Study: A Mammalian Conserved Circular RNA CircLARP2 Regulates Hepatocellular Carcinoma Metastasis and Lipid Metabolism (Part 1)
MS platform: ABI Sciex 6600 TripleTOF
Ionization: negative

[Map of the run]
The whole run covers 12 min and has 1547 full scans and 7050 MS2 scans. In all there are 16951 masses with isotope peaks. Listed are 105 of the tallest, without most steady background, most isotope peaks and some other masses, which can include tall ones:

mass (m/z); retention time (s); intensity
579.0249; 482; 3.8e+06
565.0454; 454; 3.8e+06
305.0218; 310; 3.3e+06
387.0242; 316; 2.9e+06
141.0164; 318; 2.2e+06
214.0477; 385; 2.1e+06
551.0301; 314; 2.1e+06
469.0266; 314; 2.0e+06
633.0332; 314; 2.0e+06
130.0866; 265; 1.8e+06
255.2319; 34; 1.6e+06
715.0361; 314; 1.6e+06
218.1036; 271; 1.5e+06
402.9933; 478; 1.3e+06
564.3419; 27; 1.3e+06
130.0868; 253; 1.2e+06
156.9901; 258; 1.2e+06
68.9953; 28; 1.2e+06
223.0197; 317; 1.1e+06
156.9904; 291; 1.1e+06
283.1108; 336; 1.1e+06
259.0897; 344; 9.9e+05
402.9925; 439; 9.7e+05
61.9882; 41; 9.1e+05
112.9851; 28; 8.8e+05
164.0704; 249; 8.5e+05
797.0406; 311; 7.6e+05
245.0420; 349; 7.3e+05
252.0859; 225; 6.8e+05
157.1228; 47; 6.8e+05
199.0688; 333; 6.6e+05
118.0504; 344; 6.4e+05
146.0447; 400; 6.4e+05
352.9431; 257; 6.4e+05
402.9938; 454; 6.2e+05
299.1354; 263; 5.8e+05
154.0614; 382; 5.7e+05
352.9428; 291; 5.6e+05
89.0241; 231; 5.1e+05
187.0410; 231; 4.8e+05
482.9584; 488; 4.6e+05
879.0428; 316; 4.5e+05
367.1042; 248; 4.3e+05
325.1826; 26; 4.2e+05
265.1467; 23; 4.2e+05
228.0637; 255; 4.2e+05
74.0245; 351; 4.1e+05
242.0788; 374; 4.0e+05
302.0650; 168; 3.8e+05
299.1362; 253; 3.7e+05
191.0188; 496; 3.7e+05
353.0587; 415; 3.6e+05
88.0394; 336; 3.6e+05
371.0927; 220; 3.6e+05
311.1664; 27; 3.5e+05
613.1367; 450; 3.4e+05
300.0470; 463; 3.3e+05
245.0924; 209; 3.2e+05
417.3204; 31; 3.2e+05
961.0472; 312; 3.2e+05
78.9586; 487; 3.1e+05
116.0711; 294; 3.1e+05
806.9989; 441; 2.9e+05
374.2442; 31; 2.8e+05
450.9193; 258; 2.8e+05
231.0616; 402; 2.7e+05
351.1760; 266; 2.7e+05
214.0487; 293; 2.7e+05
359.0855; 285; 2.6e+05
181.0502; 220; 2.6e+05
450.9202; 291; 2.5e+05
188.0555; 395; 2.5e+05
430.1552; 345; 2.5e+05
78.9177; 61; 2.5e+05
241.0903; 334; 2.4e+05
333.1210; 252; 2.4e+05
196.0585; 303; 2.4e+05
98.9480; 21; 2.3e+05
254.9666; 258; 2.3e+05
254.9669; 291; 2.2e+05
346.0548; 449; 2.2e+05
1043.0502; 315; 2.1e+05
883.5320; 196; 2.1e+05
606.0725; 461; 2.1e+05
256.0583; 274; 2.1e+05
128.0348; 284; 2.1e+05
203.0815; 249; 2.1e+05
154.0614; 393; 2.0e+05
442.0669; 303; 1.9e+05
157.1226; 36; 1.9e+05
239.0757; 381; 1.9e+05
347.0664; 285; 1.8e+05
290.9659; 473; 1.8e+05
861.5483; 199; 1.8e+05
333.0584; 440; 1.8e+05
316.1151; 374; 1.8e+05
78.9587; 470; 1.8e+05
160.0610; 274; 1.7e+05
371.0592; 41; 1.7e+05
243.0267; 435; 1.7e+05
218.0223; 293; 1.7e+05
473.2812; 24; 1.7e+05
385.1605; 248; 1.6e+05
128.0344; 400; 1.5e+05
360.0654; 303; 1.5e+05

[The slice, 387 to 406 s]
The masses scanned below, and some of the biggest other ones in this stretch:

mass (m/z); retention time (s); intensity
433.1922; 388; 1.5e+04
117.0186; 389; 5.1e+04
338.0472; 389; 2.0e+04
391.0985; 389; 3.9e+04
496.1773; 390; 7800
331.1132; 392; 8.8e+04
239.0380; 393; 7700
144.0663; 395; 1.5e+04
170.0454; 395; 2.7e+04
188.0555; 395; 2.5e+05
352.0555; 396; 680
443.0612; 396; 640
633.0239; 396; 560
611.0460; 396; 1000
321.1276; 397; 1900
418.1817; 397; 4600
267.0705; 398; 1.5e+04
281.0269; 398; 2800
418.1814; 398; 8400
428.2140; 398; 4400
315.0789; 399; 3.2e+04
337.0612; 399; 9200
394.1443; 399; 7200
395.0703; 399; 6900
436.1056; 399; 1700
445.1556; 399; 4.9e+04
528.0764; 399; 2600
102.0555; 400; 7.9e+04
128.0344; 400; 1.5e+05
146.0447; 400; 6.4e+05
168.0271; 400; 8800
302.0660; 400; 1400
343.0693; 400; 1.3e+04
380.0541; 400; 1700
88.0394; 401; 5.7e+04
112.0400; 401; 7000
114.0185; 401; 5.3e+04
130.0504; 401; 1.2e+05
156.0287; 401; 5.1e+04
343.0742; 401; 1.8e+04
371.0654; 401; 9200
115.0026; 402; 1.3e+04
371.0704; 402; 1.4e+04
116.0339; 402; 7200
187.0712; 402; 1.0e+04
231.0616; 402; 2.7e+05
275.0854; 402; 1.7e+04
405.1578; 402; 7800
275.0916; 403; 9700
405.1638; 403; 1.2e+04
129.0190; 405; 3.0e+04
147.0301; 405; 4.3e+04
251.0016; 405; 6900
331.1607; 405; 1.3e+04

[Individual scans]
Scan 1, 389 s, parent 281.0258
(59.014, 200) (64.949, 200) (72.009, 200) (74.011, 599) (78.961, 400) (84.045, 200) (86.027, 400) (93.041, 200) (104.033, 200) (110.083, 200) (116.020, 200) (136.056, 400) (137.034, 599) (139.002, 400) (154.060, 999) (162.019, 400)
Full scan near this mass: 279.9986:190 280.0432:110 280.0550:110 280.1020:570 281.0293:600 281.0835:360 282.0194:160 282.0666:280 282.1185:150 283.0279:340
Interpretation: Tentatively n-monoacetylcystine, CC(=O)NC(CSSCC(N)C(=O)O)C(=O)O (C8H14N2O5S2, [M-H]-). Class: Carboxylic acids and derivatives.
Peak formulas, by exact mass:
  59.014 C2H3O2-
  72.009 C2H2NO2-
  84.045 C4H6NO- loss of C4H7NO4S2
  137.034 C6H5N2O2-
Chance of each structure for C8H14N2O5S2 [M-H]-:
  0.56 n-monoacetylcystine, CC(=O)NC(CSSCC(N)C(=O)O)C(=O)O
  0.44 something else

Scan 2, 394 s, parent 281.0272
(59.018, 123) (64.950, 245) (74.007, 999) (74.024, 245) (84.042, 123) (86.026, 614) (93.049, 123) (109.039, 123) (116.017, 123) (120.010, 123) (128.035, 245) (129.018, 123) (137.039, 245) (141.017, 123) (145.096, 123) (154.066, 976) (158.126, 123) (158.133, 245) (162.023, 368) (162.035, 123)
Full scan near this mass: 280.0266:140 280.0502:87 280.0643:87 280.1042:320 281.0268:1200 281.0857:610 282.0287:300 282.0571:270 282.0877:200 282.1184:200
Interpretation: Fragments with one fitting formula: 128.035 C5H6NO3-, 86.026 C3H4NO2-, 74.024 C2H4NO2-. Possible markers: 74.024 (glycinate).

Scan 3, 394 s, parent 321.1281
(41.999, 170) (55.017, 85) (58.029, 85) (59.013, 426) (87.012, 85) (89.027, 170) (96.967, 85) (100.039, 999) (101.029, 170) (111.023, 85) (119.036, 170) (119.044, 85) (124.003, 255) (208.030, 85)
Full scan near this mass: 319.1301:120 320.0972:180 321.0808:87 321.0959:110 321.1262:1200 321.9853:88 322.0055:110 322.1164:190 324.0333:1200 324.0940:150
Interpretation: Fragments with one fitting formula: 59.013 C2H3O2-, 58.029 C2H4NO-.

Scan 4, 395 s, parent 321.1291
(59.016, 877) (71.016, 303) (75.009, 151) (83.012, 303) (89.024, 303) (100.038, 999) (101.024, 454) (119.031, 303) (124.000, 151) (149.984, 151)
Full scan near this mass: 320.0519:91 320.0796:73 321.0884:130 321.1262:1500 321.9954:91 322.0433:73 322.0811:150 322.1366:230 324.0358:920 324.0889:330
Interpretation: Fragments with one fitting formula: 89.024 C3H5O3-, 75.009 C2H3O3-. Possible markers: 89.024 (lactate).

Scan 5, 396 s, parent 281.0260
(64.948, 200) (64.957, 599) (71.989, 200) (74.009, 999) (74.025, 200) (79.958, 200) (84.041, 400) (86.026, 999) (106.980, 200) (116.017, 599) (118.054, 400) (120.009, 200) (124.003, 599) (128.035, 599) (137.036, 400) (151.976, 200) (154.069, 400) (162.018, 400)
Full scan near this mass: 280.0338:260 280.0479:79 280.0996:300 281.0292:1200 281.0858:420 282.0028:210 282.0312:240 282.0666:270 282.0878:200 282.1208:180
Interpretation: Best ion formula, uncertain: C8H13N2O5S2-. Class: Carboxylic acids and derivatives.
Peak formulas, by exact mass:
  74.025 C2H4NO2-
  86.026 C3H4NO2- loss of C5H9NO3S2
  106.980 C2H3O3S- loss of C6H10N2O2S
  116.017 C4H6NOS- loss of C4H7NO4S
  128.035 C5H6NO3- loss of C3H7NO2S2
  137.036 C6H5N2O2-
  154.069 C8H12NS- loss of HNO5S

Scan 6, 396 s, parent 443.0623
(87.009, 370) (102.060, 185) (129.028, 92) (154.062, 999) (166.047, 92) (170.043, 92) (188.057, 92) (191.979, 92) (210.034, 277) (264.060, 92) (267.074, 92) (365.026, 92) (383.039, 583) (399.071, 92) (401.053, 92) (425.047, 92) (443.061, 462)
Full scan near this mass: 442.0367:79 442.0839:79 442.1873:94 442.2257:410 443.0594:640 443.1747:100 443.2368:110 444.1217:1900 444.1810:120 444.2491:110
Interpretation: Losses from the precursor: C2H4O2 to 383.039. Fragments with one fitting formula: 87.009 C3H3O3-.

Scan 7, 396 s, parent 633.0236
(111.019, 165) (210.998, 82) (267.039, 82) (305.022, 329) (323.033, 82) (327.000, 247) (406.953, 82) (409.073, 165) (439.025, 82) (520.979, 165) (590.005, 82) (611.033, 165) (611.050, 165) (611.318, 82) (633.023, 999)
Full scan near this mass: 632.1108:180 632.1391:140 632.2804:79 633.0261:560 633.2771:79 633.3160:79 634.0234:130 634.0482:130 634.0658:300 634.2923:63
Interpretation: Tentatively O=c1ccn(C2OC3COP(=O)(O)OC4C(COP(=O)(O)OC3C2O)OC(n2ccc(=O)[nH]c2=O)C4O)c(=O)[nH]1 (C18H22N4O16P2, [M+Na-2H]-). Another ion of the same compound would help confirm this.

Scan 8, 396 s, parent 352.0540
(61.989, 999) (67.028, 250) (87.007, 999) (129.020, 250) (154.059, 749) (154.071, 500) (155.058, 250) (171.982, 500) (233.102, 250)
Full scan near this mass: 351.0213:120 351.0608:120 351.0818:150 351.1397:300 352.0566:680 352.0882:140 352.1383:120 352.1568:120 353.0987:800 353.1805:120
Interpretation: Formula candidates: C10H15N3O9P-, score 0.25. Fragments with one fitting formula: 87.007 C3H3O3-.

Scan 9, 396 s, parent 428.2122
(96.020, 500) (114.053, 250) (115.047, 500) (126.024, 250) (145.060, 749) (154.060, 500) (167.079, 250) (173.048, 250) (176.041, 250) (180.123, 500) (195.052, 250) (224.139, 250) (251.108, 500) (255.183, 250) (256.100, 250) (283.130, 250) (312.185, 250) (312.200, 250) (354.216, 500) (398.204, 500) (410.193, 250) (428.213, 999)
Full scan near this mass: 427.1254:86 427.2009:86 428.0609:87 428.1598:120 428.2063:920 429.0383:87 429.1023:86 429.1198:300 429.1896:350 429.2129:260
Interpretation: C18H30N5O7-; most likely C18H31N5O7 as [M-H]-. No structure assigned. A better scan would help confirm this.
Peak formulas, by exact mass:
  96.020 C3H2N3O-
  224.139 C11H18N3O2-
  255.183 C12H23N4O2- loss of C6H7NO5
  256.100 C15H14NO3-
  283.130 C13H19N2O5- loss of C5H11N3O2
  312.185 C17H22N5O-
  354.216 C16H28N5O4- loss of C2H2O3
  398.204 C17H28N5O6- loss of CH2O
  428.213 precursor

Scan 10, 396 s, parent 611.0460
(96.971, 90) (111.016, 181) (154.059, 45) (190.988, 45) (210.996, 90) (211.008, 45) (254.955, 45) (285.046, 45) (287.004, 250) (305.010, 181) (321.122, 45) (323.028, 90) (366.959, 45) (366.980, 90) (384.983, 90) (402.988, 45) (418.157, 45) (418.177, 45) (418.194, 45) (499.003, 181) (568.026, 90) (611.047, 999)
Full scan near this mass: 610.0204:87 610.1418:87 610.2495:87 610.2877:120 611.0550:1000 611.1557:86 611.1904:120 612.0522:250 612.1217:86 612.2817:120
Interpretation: Tentatively O=c1ccn(C2OC3COP(=O)(O)OC4C(COP(=O)(O)OC3C2O)OC(n2ccc(=O)[nH]c2=O)C4O)c(=O)[nH]1 (C18H22N4O16P2, [M-H]-). A better scan would help confirm this.
Chance of each structure for C18H22N4O16P2 [M-H]-:
  0.60 O=c1ccn(C2OC3COP(=O)(O)OC4C(COP(=O)(O)OC3C2O)OC(n2ccc(=O)[nH]c2=O)C4O)c(=O)[nH]1
  0.40 something else

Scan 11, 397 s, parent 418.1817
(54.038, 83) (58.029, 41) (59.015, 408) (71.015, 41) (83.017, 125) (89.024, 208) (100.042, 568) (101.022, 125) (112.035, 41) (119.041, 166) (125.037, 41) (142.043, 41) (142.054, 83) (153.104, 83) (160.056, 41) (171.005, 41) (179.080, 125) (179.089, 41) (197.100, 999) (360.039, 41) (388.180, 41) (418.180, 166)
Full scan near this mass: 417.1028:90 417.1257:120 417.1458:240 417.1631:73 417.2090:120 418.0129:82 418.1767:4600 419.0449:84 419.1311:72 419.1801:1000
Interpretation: C17H28N3O9-; most likely C17H29N3O9 as [M-H]-. No structure assigned. A better scan would help confirm this.
Peak formulas, by exact mass:
  58.029 C2H4NO-
  71.015 C3H3O2-
  89.024 C3H5O3-
  125.037 C5H5N2O2-
  153.104 C8H13N2O-
  171.005 C5H3N2O5-
  418.180 precursor
Chance of each structure for C17H29N3O9 [M-H]-:
  0.08 CC(=O)NC1C(OC(C)C(N)C(=O)N2CCCC2C(=O)O)OC(CO)C(O)C1O (in silico)
  0.05 CC(=O)NC1C(OC(C)C(NC(=O)C2CCCN2)C(=O)O)OC(CO)C(O)C1O (in silico)
  0.87 something else

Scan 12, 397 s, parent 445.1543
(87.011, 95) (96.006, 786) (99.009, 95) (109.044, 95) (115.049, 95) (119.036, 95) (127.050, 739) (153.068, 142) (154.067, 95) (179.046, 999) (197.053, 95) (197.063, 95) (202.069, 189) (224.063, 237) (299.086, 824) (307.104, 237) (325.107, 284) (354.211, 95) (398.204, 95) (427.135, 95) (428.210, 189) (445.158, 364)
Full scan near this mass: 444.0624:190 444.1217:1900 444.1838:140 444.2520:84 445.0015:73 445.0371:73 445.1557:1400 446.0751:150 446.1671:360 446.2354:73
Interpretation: Reads as metal adduct ion.

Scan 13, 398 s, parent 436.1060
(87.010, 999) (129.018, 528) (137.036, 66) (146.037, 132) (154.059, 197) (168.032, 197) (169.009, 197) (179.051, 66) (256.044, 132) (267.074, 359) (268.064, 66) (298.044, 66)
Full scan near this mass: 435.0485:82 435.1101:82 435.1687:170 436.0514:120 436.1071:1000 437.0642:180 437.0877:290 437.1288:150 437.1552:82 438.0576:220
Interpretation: Losses from the precursor: C6H12O6 to 256.044. Fragments with one fitting formula: 87.010 C3H3O3-.

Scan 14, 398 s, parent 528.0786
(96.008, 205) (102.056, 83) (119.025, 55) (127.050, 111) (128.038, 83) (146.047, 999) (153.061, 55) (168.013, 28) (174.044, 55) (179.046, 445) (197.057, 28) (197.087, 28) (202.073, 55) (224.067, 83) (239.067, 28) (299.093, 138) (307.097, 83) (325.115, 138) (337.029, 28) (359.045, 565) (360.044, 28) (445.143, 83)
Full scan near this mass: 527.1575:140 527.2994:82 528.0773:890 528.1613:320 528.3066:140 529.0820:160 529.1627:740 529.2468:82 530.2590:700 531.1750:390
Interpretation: Fragments with one fitting formula: 102.056 C4H8NO2-.

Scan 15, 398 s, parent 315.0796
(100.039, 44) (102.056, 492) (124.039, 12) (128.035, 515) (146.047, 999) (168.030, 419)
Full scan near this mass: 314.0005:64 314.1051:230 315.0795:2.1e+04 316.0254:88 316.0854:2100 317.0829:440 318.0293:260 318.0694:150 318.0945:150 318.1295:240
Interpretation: Formula candidates: C16H12FN2O4-, score 0.67. The first would be C16H13FN2O4 as [M-H]-. Assuming C16H12FN2O4-: fragment formulas: 168.030 C7H6NO4-, 100.039 C4H6NO2-.

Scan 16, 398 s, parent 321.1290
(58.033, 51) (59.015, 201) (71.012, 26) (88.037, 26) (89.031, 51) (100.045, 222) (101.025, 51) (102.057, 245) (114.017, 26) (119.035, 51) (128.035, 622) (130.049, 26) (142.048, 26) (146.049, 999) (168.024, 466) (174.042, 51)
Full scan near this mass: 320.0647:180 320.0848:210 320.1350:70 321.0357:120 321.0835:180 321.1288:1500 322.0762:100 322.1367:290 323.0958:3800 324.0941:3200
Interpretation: Fragments with one fitting formula: 128.035 C5H6NO3-, 102.057 C4H8NO2-.

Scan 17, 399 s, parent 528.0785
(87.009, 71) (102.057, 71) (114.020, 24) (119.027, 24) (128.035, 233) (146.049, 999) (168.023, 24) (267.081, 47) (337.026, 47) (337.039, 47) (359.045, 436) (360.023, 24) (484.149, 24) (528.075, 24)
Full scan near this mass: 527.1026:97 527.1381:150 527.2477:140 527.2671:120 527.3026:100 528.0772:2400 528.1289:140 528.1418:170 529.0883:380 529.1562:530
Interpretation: Fragments with one fitting formula: 128.035 C5H6NO3-, 102.057 C4H8NO2-, 87.009 C3H3O3-.

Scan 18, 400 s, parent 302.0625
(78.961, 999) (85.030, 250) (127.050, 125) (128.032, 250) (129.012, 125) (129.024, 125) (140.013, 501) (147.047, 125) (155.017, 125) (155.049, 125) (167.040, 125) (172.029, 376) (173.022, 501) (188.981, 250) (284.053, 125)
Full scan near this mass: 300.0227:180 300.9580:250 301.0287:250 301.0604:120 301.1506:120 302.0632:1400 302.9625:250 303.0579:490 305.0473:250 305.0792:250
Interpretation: Losses from the precursor: H2O to 284.053. Fragments with one fitting formula: 85.030 C4H5O2-.

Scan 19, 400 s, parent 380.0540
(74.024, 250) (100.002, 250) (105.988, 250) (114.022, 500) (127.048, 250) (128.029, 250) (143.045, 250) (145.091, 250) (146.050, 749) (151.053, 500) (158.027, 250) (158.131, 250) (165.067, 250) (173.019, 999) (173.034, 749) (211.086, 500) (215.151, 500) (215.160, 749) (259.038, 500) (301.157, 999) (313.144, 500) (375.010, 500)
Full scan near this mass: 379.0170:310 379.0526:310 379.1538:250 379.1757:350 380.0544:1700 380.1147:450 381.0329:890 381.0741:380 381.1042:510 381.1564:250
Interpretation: Fragments with one fitting formula: 143.045 C5H7N2O3-, 100.002 C3H2NO3-, 74.024 C2H4NO2-. Possible markers: 74.024 (glycinate).

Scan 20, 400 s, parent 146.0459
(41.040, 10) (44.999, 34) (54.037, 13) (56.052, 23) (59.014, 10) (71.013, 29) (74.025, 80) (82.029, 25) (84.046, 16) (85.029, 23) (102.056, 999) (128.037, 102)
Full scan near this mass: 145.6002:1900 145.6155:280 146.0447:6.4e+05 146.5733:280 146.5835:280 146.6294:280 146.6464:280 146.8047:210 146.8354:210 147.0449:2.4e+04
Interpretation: Putatively glutamic acid (C5H9NO4, [M-H]-): C(N)(CCC(=O)O)C(=O)O.
Peak formulas, by exact mass:
  41.040 C3H5- loss of C2H3NO4
  44.999 CHO2- loss of C4H7NO2
  56.052 C3H6N- loss of C2H2O4
  74.025 C2H4NO2- glycinate
  84.046 C4H6NO- loss of CH2O3
  85.029 C4H5O2- loss of CH3NO2
  102.056 C4H8NO2- loss of CO2
  128.037 C5H6NO3- loss of H2O

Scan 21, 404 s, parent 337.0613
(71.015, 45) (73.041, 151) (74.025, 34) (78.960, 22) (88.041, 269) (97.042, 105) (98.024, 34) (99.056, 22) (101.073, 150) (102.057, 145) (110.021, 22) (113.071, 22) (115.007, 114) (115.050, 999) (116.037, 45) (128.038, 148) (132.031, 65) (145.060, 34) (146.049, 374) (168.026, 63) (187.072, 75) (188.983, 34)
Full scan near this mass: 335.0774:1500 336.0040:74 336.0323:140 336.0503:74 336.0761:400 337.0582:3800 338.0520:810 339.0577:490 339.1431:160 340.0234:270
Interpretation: Fragments with one fitting formula: 115.050 C4H7N2O2-, 102.057 C4H8NO2-, 101.073 C4H9N2O-, 97.042 C4H5N2O-, 88.041 C3H6NO2-, 73.041 C2H5N2O-.

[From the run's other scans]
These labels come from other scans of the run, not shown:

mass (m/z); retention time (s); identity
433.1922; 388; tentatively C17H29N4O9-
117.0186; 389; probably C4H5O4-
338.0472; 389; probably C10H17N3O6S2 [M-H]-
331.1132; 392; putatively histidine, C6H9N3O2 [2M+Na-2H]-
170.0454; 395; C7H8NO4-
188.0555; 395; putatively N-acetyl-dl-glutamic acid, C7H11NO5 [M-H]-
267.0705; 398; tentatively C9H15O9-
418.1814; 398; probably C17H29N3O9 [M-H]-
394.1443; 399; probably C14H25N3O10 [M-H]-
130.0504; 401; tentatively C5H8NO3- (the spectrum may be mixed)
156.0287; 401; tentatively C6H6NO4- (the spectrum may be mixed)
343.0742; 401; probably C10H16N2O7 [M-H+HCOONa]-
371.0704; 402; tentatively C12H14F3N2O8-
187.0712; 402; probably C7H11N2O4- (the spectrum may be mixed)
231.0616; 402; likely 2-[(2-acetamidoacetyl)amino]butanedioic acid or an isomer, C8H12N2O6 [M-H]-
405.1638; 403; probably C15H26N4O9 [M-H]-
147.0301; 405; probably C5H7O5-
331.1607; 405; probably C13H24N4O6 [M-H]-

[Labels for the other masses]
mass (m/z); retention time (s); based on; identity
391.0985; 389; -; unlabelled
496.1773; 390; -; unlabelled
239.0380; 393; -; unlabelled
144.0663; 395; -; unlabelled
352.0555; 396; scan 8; unlabelled
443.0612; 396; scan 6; unlabelled
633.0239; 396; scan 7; tentatively O=c1ccn(C2OC3COP(=O)(O)OC4C(COP(=O)(O)OC3C2O)OC(n2ccc(=O)[nH]c2=O)C4O)c(=O)[nH]1, C18H22N4O16P2 [M+Na-2H]-
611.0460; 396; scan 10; tentatively O=c1ccn(C2OC3COP(=O)(O)OC4C(COP(=O)(O)OC3C2O)OC(n2ccc(=O)[nH]c2=O)C4O)c(=O)[nH]1, C18H22N4O16P2 [M-H]-
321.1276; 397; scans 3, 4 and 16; unlabelled
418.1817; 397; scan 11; probably C17H29N3O9 [M-H]-
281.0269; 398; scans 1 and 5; tentatively n-monoacetylcystine, C8H14N2O5S2 [M-H]-
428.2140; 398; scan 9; probably C18H31N5O7 [M-H]-
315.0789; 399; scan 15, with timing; probably [2M+Na-2H]- of the molecule that gives 146.0447 (putatively glutamic acid)
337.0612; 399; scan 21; unlabelled
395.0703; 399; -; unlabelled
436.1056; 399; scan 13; unlabelled
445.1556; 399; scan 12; probably a metal adduct ion
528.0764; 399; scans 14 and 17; unlabelled
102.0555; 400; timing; probably an in-source fragment of the molecule that gives 146.0447 (putatively glutamic acid)
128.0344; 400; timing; probably [M-H-H2O]- of the molecule that gives 146.0447 (putatively glutamic acid)
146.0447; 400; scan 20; putatively glutamic acid, C5H9NO4 [M-H]-
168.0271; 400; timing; probably [M+Na-2H]- of the molecule that gives 146.0447 (putatively glutamic acid)
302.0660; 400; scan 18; unlabelled
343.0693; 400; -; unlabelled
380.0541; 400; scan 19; unlabelled
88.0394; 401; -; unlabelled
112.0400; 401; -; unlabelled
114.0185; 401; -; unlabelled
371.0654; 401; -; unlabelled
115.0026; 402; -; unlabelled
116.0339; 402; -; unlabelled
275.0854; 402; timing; probably [M-H]- of the molecule that gives 343.0742 (C10H16N2O7)
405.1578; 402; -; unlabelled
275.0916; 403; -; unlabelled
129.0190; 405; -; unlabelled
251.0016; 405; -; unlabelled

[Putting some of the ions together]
- At 400 s, 5 masses probably come from one molecule, putatively glutamic acid (C5H9NO4): 146.0447 [M-H]-, 168.0271 [M+Na-2H]-, 128.0344 [M-H-H2O]-, 315.0789 [2M+Na-2H]- and 102.0555 fragment.
- At 401 s, 2 masses probably come from one molecule, C10H16N2O7: 343.0742 [M-H+HCOONa]- and 275.0854 [M-H]-.